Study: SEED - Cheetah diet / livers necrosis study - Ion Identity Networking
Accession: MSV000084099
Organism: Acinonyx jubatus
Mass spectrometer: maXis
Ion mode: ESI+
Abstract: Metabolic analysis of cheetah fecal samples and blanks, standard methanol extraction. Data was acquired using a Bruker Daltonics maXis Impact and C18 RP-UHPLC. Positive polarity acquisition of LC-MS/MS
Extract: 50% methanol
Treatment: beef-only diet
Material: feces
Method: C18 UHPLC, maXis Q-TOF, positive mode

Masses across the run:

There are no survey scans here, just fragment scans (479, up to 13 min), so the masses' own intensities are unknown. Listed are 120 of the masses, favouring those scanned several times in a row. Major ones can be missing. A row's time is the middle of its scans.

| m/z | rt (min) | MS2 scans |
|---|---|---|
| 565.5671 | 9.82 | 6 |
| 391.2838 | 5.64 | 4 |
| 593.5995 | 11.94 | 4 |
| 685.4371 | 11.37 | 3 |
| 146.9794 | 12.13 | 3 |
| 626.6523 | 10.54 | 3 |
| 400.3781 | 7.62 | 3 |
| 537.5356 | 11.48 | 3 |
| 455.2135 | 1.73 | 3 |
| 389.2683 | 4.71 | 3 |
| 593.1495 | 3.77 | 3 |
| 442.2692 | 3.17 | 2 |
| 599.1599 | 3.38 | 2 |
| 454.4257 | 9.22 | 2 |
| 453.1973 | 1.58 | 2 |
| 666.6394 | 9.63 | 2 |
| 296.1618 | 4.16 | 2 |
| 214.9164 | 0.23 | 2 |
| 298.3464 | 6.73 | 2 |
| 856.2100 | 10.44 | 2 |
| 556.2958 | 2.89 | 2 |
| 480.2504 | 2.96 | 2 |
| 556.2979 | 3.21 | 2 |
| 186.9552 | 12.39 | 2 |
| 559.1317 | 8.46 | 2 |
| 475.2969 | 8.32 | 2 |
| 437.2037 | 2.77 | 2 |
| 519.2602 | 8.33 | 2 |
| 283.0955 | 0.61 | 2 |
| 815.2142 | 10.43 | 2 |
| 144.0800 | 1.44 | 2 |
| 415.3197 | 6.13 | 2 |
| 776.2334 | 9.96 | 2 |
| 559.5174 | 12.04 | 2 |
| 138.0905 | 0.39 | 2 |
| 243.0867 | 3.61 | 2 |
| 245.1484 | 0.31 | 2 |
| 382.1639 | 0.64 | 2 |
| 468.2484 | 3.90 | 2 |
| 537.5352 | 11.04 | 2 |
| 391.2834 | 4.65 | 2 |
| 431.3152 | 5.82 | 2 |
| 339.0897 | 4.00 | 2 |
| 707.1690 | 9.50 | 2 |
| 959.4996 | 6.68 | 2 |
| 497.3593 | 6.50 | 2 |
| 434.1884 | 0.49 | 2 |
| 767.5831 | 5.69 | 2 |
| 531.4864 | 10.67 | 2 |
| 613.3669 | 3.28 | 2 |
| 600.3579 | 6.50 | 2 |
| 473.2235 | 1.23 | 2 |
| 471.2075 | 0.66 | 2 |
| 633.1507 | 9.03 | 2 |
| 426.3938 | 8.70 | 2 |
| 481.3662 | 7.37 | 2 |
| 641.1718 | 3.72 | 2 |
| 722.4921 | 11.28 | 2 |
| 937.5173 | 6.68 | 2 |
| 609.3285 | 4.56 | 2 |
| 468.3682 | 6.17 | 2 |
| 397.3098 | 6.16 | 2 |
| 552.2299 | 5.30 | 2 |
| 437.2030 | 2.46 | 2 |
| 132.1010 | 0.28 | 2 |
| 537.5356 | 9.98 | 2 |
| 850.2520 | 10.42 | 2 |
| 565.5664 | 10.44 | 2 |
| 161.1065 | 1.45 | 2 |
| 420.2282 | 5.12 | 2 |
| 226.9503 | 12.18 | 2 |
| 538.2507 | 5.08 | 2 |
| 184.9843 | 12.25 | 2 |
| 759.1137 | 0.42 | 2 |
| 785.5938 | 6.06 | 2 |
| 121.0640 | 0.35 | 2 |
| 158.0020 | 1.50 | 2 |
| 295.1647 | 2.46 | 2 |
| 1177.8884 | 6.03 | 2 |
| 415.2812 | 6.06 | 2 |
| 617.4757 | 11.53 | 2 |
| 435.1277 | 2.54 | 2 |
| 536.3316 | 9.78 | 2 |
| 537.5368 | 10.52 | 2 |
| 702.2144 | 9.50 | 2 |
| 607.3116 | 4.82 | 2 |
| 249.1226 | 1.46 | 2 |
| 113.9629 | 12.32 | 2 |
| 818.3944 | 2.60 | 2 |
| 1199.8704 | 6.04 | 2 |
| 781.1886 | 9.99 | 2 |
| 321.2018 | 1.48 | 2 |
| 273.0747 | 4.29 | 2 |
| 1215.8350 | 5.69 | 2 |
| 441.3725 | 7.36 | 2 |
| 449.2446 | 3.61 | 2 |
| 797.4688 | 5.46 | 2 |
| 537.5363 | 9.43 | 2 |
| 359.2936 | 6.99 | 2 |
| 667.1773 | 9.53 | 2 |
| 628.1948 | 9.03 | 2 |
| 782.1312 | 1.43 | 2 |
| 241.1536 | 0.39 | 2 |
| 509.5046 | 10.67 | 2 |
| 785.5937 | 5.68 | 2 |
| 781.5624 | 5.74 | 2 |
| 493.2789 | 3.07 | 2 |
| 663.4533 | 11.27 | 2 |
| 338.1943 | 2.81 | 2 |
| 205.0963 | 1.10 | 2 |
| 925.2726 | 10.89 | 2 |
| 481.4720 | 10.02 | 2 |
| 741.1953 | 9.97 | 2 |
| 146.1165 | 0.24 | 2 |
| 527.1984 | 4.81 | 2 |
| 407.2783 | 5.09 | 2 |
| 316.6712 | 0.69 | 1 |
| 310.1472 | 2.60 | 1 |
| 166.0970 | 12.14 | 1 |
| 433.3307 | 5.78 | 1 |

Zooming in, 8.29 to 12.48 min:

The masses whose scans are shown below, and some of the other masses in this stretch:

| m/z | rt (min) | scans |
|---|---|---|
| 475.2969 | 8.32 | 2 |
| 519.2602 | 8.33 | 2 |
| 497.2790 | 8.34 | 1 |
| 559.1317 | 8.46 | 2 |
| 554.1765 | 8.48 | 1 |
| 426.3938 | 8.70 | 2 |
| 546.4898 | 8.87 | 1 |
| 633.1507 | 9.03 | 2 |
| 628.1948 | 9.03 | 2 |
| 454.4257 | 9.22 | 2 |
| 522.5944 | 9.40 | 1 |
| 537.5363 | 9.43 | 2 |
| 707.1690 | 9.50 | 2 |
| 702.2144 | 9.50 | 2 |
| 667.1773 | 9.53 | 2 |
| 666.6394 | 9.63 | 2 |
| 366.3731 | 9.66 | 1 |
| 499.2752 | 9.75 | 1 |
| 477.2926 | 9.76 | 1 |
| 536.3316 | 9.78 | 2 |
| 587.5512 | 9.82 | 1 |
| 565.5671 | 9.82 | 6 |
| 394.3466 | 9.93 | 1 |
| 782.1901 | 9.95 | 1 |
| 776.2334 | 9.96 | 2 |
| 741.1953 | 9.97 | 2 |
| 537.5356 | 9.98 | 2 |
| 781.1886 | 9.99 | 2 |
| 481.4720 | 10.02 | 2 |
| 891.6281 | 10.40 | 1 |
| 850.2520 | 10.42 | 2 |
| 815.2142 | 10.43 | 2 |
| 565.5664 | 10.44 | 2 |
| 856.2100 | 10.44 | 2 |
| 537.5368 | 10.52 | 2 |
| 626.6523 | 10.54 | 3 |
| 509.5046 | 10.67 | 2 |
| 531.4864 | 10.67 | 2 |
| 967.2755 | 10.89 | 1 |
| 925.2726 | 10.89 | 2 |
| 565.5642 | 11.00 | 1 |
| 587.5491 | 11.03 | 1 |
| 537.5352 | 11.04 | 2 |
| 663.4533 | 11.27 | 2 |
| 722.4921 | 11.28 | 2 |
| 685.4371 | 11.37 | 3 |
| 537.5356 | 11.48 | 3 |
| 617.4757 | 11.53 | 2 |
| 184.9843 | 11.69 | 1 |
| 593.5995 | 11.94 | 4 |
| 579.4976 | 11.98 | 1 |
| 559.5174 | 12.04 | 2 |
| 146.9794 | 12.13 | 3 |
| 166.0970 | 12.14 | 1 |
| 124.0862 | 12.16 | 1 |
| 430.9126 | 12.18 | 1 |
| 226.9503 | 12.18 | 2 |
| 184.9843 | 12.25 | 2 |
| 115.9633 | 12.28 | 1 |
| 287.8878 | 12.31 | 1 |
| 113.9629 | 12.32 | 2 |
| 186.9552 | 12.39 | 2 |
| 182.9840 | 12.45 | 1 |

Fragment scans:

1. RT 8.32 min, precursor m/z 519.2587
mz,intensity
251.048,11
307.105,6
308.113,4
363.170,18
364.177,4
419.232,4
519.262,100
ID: Best ion formula, uncertain: C32H36N2NaO3+. This ion alone may not settle the call.

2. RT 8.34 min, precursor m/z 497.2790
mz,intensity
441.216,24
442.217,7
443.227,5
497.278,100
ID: Likely formula C28H43O4P ([M+Na]+, ion C28H43NaO4P+). This ion alone may not settle the call.
Annotated peaks: 497.278 = precursor; 443.227 = C24H37NaO4P+ (C4H6 lost); 441.216 = C24H35NaO4P+ (C4H8 lost)

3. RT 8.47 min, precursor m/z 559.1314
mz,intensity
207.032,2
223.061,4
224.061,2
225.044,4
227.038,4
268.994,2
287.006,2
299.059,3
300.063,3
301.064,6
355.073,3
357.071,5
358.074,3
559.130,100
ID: Likely siloxane background ion. This scan alone may not settle the call.

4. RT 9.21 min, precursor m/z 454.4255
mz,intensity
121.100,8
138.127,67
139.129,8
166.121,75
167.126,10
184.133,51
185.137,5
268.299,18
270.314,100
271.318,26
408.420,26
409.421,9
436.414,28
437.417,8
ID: [M+H]+ of C28H55NO3; a weak lead is 10-(octadecylamino)-10-oxodecanoic acid, CCCCCCCCCCCCCCCCCCNC(=O)CCCCCCCCC(=O)O or something close to it.
Annotated peaks: 436.414 = C28H54NO2+ (H2O lost); 408.420 = C27H54NO+ (CH2O2 lost); 270.314 = C18H40N+; 268.299 = C18H38N+; 184.133 = C10H18NO2+; 166.121 = C10H16NO+; 138.127 = C9H16N+; 121.100 = C9H13+

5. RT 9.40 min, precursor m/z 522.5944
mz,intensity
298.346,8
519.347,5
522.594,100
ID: Composition C36H76N+; not identified further. Class: Organonitrogen compounds. This scan alone may not settle the call.
Annotated peaks: 522.594 = precursor; 298.346 = C20H44N+
Possible structures for C36H75N [M+H]+ (probability): 0.22 N,N-Didodecyl-1-dodecanamine, CCCCCCCCCCCCN(CCCCCCCCCCCC)CCCCCCCCCCCC; 0.78 something else

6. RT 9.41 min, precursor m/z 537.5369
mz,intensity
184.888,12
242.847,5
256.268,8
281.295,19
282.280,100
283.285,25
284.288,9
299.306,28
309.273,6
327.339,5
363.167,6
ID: [M+H]+ of C34H68N2O2; a weak lead is N-[2-(hexadecanoylamino)ethyl]hexadecanamide, CCCCCCCCCCCCCCCC(=O)NCCNC(=O)CCCCCCCCCCCCCCC or something close to it. Class: Fatty Acyls.
Annotated peaks: 299.306 = C18H39N2O+; 282.280 = C18H36NO+; 281.295 = C18H37N2+

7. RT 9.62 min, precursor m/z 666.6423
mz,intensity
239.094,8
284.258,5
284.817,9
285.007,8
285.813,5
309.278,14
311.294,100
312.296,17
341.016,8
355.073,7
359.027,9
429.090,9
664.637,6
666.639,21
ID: Best ion formula, uncertain: C42H84NO4+.
Annotated peaks: 311.294 = C20H39O2+; 309.278 = C20H37O2+; 284.258 = C17H34NO2+

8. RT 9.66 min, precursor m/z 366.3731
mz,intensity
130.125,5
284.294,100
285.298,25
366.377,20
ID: Composition C24H48NO+; not identified further.
Annotated peaks: 284.294 = C18H38NO+ (C6H10 lost)
Possible structures for C24H47NO [M+H]+ (probability): 0.23 N-cyclohexyloctadecanamide, CCCCCCCCCCCCCCCCCC(=O)NC1CCCCC1; 0.05 N-cyclohexyl-7-ethyl-2-pentylundecanamide, CCCCCC(CCCCC(CC)CCCC)C(=O)NC1CCCCC1; 0.72 something else

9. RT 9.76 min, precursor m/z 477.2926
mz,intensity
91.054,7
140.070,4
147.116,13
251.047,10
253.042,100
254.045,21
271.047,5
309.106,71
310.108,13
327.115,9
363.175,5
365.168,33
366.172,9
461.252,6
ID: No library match. No confident formula. Low-mass fragments fit 147.116 C11H15+, 91.054 C7H7+.

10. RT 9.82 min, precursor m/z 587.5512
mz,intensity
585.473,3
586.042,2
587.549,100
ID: Likely inorganic or metal-containing ion. This scan alone may not settle the call.

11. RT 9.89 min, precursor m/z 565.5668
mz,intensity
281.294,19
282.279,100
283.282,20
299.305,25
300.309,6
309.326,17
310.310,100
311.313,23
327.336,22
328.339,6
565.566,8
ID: Likely N-[2-(hexadecanoylamino)ethyl]octadecanamide, CCCCCCCCCCCCCCCCCC(=O)NCCNC(=O)CCCCCCCCCCCCCCC or a close isomer (C36H72N2O2, [M+H]+). Class: Fatty Acyls.
Annotated peaks: 565.566 = precursor; 327.336 = C20H43N2O+; 310.310 = C20H40NO+; 309.326 = C20H41N2+; 299.305 = C18H39N2O+; 282.279 = C18H36NO+; 281.294 = C18H37N2+

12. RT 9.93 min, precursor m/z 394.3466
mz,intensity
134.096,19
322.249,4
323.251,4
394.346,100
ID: Likely DODPA, CC(C)(C)CC(C)(C)c1ccc(Nc2ccc(C(C)(C)CC(C)(C)C)cc2)cc1 (C28H43N, [M+H]+).
Annotated peaks: 394.346 = precursor; 322.249 = C23H32N+ (C5H12 lost); 134.096 = C9H12N+
Possible structures for C28H43N [M+H]+ (probability): 0.71 DODPA, CC(C)(C)CC(C)(C)c1ccc(Nc2ccc(C(C)(C)CC(C)(C)C)cc2)cc1; 0.12 CCCCCC(C)(C)c1ccc(Nc2ccc(C(C)(C)CCCCC)cc2)cc1; 0.04 CCC(C)(C)C(C)(C)c1ccc(Nc2ccc(C(C)(C)C(C)(C)CC)cc2)cc1; 0.13 something else

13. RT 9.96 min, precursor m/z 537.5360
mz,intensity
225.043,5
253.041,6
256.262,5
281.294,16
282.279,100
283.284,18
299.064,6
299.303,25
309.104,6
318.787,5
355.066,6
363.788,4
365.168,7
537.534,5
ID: [M+H]+ of C34H68N2O2; a weak lead is N-[2-(hexadecanoylamino)ethyl]hexadecanamide, CCCCCCCCCCCCCCCC(=O)NCCNC(=O)CCCCCCCCCCCCCCC or something close to it.
Annotated peaks: 537.534 = precursor; 299.303 = C18H39N2O+; 282.279 = C18H36NO+; 281.294 = C18H37N2+; 256.262 = C16H34NO+

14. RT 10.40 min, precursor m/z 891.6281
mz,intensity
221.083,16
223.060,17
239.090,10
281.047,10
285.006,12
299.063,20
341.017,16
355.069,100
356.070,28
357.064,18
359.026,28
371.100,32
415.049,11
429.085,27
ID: Likely siloxane background ion.

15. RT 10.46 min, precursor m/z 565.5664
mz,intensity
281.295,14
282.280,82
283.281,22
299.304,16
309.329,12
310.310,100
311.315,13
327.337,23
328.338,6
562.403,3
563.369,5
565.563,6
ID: Likely N-[2-(hexadecanoylamino)ethyl]octadecanamide, CCCCCCCCCCCCCCCCCC(=O)NCCNC(=O)CCCCCCCCCCCCCCC or a close isomer (C36H72N2O2, [M+H]+). Class: Fatty Acyls.
Annotated peaks: 565.563 = precursor; 327.337 = C20H43N2O+; 310.310 = C20H40NO+; 299.304 = C18H39N2O+; 282.280 = C18H36NO+; 281.295 = C18H37N2+

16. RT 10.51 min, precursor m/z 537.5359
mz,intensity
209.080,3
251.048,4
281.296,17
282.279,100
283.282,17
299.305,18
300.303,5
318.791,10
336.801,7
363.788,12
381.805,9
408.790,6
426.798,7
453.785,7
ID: [M+H]+ of C34H68N2O2; a weak lead is N-[2-(hexadecanoylamino)ethyl]hexadecanamide, CCCCCCCCCCCCCCCC(=O)NCCNC(=O)CCCCCCCCCCCCCCC or something close to it. Class: Fatty Acyls.
Annotated peaks: 299.305 = C18H39N2O+; 282.279 = C18H36NO+; 281.296 = C18H37N2+

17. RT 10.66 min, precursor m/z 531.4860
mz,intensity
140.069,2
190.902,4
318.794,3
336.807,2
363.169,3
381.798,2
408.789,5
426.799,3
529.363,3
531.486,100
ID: Composition C32H64N2NaO2+; not identified further. This ion alone may not settle the call.

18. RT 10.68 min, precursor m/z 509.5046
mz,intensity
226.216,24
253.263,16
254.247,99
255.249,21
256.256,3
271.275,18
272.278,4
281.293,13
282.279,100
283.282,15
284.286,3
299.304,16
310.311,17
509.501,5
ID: [M+H]+ of C32H64N2O2; a weak lead is N-[2-(tetradecanoylamino)ethyl]hexadecanamide, CCCCCCCCCCCCCCCC(=O)NCCNC(=O)CCCCCCCCCCCCC or something close to it.
Annotated peaks: 509.501 = precursor; 310.311 = C20H40NO+; 299.304 = C18H39N2O+; 282.279 = C18H36NO+; 281.293 = C18H37N2+; 271.275 = C16H35N2O+; 254.247 = C16H32NO+; 253.263 = C16H33N2+; 226.216 = C14H28NO+

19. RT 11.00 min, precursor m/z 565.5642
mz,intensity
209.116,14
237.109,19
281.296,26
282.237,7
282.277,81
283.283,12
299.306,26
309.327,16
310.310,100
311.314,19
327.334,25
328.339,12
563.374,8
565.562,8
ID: Likely N-[2-(hexadecanoylamino)ethyl]octadecanamide, CCCCCCCCCCCCCCCCCC(=O)NCCNC(=O)CCCCCCCCCCCCCCC or a close isomer (C36H72N2O2, [M+H]+).
Annotated peaks: 565.562 = precursor; 327.334 = C20H43N2O+; 310.310 = C20H40NO+; 309.327 = C20H41N2+; 299.306 = C18H39N2O+; 282.277 = C18H36NO+; 281.296 = C18H37N2+

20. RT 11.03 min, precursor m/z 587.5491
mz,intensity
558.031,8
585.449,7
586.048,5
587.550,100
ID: Elutes with scan 19, and together they fit one molecule, C36H72N2O2, as [M+H]+ there and [M+Na]+ here. So this ion is probably C36H72N2NaO2+.

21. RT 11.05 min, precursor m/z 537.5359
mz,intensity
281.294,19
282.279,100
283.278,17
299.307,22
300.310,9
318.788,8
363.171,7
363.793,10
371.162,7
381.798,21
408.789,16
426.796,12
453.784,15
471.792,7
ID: [M+H]+ of C34H68N2O2; a weak lead is N-[2-(hexadecanoylamino)ethyl]hexadecanamide, CCCCCCCCCCCCCCCC(=O)NCCNC(=O)CCCCCCCCCCCCCCC or something close to it.
Annotated peaks: 299.307 = C18H39N2O+; 282.279 = C18H36NO+; 281.294 = C18H37N2+

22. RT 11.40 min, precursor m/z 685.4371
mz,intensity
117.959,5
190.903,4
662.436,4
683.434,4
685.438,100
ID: Composition C42H63NaO4P+; not identified further. This ion alone may not settle the call.

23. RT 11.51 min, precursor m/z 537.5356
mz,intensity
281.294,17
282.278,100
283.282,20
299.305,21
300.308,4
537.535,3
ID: [M+H]+ of C34H68N2O2; a weak lead is N-[2-(hexadecanoylamino)ethyl]hexadecanamide, CCCCCCCCCCCCCCCC(=O)NCCNC(=O)CCCCCCCCCCCCCCC or something close to it.
Annotated peaks: 537.535 = precursor; 299.305 = C18H39N2O+; 282.278 = C18H36NO+; 281.294 = C18H37N2+

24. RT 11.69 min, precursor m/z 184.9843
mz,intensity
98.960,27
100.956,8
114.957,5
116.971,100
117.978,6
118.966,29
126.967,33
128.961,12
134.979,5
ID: Likely inorganic or metal-containing ion.

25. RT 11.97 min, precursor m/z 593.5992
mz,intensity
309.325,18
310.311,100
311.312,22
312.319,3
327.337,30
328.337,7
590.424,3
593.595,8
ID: Likely CCCCCCCCCCCCCCCCCC(=O)NCCNC(=O)CCCCCCCCCCCCCCCCC or a close isomer (C38H76N2O2, [M+H]+). Class: Fatty Acyls.
Annotated peaks: 593.595 = precursor; 327.337 = C20H43N2O+; 310.311 = C20H40NO+; 309.325 = C20H41N2+

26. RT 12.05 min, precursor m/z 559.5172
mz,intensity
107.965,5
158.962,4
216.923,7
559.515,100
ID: Likely inorganic or metal-containing ion.

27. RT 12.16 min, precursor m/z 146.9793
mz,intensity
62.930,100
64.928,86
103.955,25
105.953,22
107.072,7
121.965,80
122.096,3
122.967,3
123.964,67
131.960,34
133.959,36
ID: Likely inorganic or metal-containing ion.

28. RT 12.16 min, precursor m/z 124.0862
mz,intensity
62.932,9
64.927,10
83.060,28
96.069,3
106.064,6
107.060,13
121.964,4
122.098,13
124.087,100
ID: Composition C6H10N3+; not identified further. This scan alone may not settle the call.

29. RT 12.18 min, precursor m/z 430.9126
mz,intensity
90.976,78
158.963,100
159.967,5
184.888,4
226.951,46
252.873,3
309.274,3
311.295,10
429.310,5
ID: Likely salt cluster ion.

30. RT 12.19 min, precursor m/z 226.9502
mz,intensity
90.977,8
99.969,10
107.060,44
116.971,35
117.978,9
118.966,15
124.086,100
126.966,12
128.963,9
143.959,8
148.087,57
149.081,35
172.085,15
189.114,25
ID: Likely salt cluster ion. This scan alone may not settle the call.

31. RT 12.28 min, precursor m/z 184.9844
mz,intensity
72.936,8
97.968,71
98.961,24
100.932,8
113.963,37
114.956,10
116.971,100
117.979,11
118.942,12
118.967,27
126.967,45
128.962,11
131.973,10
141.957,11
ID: Likely inorganic or metal-containing ion.

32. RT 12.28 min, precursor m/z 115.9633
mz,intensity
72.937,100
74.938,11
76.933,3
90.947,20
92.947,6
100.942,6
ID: Likely inorganic or metal-containing ion.

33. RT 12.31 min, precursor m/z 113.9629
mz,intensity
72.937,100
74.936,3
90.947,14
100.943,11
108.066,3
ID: Likely inorganic or metal-containing ion.

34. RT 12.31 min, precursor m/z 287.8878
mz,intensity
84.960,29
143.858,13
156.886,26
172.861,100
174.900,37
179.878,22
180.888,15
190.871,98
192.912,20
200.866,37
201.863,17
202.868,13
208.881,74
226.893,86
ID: Likely inorganic or metal-containing ion.

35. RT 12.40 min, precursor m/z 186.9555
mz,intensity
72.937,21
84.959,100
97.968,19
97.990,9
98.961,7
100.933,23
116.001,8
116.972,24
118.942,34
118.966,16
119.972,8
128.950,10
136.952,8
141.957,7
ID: Likely inorganic or metal-containing ion.

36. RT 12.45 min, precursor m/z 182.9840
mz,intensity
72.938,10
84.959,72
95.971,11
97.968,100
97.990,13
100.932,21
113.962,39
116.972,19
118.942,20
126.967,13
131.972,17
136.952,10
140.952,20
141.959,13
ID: Likely inorganic or metal-containing ion.

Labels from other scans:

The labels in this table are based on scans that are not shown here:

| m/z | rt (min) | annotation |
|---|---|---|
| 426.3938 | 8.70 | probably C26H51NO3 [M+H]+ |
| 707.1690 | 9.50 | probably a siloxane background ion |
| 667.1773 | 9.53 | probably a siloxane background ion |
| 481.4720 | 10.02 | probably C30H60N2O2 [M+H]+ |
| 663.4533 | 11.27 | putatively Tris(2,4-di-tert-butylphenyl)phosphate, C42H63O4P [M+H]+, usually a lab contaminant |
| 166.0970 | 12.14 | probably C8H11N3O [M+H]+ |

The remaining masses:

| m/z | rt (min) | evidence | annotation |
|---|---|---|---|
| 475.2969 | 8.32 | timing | probably [M+H]+ of the molecule that gives 497.2790 (C28H43O4P) |
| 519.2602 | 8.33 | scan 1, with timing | tentatively C32H36N2NaO3+, though it may just be [M+2Na-H]+ of the molecule that gives 497.2790 (C28H43O4P) |
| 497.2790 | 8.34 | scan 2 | probably C28H43O4P [M+Na]+ |
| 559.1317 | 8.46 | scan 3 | probably a siloxane background ion |
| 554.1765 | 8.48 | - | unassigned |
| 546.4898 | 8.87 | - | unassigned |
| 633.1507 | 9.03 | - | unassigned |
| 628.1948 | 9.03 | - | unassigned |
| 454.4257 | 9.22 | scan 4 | tentatively 10-(octadecylamino)-10-oxodecanoic acid or an isomer, C28H55NO3 [M+H]+, usually a lab contaminant |
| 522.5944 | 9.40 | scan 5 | probably C36H76N+ |
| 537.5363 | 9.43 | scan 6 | tentatively N-[2-(hexadecanoylamino)ethyl]hexadecanamide or an isomer, C34H68N2O2 [M+H]+, usually a lab contaminant |
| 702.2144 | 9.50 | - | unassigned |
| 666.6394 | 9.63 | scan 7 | tentatively C42H84NO4+ |
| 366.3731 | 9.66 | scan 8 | C24H48NO+ |
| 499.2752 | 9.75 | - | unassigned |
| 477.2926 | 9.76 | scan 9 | unassigned |
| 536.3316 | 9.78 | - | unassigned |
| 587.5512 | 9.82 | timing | probably [M+Na]+ of the molecule that gives 565.5671 (likely N-[2-(hexadecanoylamino)ethyl]octadecanamide or an isomer), usually a lab contaminant |
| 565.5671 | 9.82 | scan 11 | likely N-[2-(hexadecanoylamino)ethyl]octadecanamide or an isomer, C36H72N2O2 [M+H]+, usually a lab contaminant |
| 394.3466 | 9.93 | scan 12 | likely DODPA, C28H43N [M+H]+, usually a lab contaminant |
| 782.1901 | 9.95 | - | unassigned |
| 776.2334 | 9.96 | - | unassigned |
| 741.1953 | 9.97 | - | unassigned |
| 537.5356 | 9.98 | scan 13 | tentatively N-[2-(hexadecanoylamino)ethyl]hexadecanamide or an isomer, C34H68N2O2 [M+H]+, usually a lab contaminant |
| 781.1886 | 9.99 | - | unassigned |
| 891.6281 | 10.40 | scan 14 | probably a siloxane background ion |
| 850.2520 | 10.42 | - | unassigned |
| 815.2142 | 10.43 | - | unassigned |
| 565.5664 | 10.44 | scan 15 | likely N-[2-(hexadecanoylamino)ethyl]octadecanamide or an isomer, C36H72N2O2 [M+H]+, usually a lab contaminant |
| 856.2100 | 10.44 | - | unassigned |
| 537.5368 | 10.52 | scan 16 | tentatively N-[2-(hexadecanoylamino)ethyl]hexadecanamide or an isomer, C34H68N2O2 [M+H]+, usually a lab contaminant |
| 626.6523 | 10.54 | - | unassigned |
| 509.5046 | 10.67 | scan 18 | tentatively N-[2-(tetradecanoylamino)ethyl]hexadecanamide or an isomer, C32H64N2O2 [M+H]+, usually a lab contaminant |
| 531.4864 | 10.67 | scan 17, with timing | probably [M+Na]+ of the molecule that gives 509.5046 (C32H64N2O2), usually a lab contaminant |
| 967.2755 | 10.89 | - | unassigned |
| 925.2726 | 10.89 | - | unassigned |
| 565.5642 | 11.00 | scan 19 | likely N-[2-(hexadecanoylamino)ethyl]octadecanamide or an isomer, C36H72N2O2 [M+H]+, usually a lab contaminant |
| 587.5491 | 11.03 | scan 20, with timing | probably [M+Na]+ of the molecule that gives 565.5642 (likely N-[2-(hexadecanoylamino)ethyl]octadecanamide or an isomer), usually a lab contaminant |
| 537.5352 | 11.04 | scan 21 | tentatively N-[2-(hexadecanoylamino)ethyl]hexadecanamide or an isomer, C34H68N2O2 [M+H]+, usually a lab contaminant |
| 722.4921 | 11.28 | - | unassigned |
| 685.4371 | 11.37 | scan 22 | probably C42H63NaO4P+ |
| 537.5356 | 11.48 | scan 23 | tentatively N-[2-(hexadecanoylamino)ethyl]hexadecanamide or an isomer, C34H68N2O2 [M+H]+, usually a lab contaminant |
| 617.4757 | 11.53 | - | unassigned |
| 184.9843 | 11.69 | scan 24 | probably an inorganic or metal-containing ion |
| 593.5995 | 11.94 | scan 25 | likely CCCCCCCCCCCCCCCCCC(=O)NCCNC(=O)CCCCCCCCCCCCCCCCC or an isomer, C38H76N2O2 [M+H]+, usually a lab contaminant |
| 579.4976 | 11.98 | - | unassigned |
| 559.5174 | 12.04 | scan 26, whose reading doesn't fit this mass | unassigned |
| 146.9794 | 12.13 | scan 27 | probably an inorganic or metal-containing ion |
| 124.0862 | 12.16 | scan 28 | probably C6H10N3+ |
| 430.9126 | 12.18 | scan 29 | probably a salt cluster ion |
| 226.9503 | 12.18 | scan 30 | probably a salt cluster ion |
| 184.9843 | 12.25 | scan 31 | probably an inorganic or metal-containing ion |
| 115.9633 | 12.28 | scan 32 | probably an inorganic or metal-containing ion |
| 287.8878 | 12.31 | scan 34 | probably an inorganic or metal-containing ion |
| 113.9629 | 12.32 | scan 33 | probably an inorganic or metal-containing ion |
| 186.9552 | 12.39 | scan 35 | probably an inorganic or metal-containing ion |
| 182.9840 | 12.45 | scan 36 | probably an inorganic or metal-containing ion |

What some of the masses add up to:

- At 8.34 min, 2 masses probably come from one molecule, C28H43O4P: 497.2790 [M+Na]+ and 475.2969 [M+H]+.
- At 9.82 min, 2 masses probably come from one molecule, likely N-[2-(hexadecanoylamino)ethyl]octadecanamide or an isomer (C36H72N2O2), usually a lab contaminant: 565.5671 [M+H]+ and 587.5512 [M+Na]+.
- At 10.67 min, 2 masses probably come from one molecule, tentatively N-[2-(tetradecanoylamino)ethyl]hexadecanamide or an isomer (C32H64N2O2), usually a lab contaminant: 509.5046 [M+H]+ and 531.4864 [M+Na]+.
- At 11.00 min, 2 masses probably come from one molecule, likely N-[2-(hexadecanoylamino)ethyl]octadecanamide or an isomer (C36H72N2O2), usually a lab contaminant: 565.5642 [M+H]+ and 587.5491 [M+Na]+.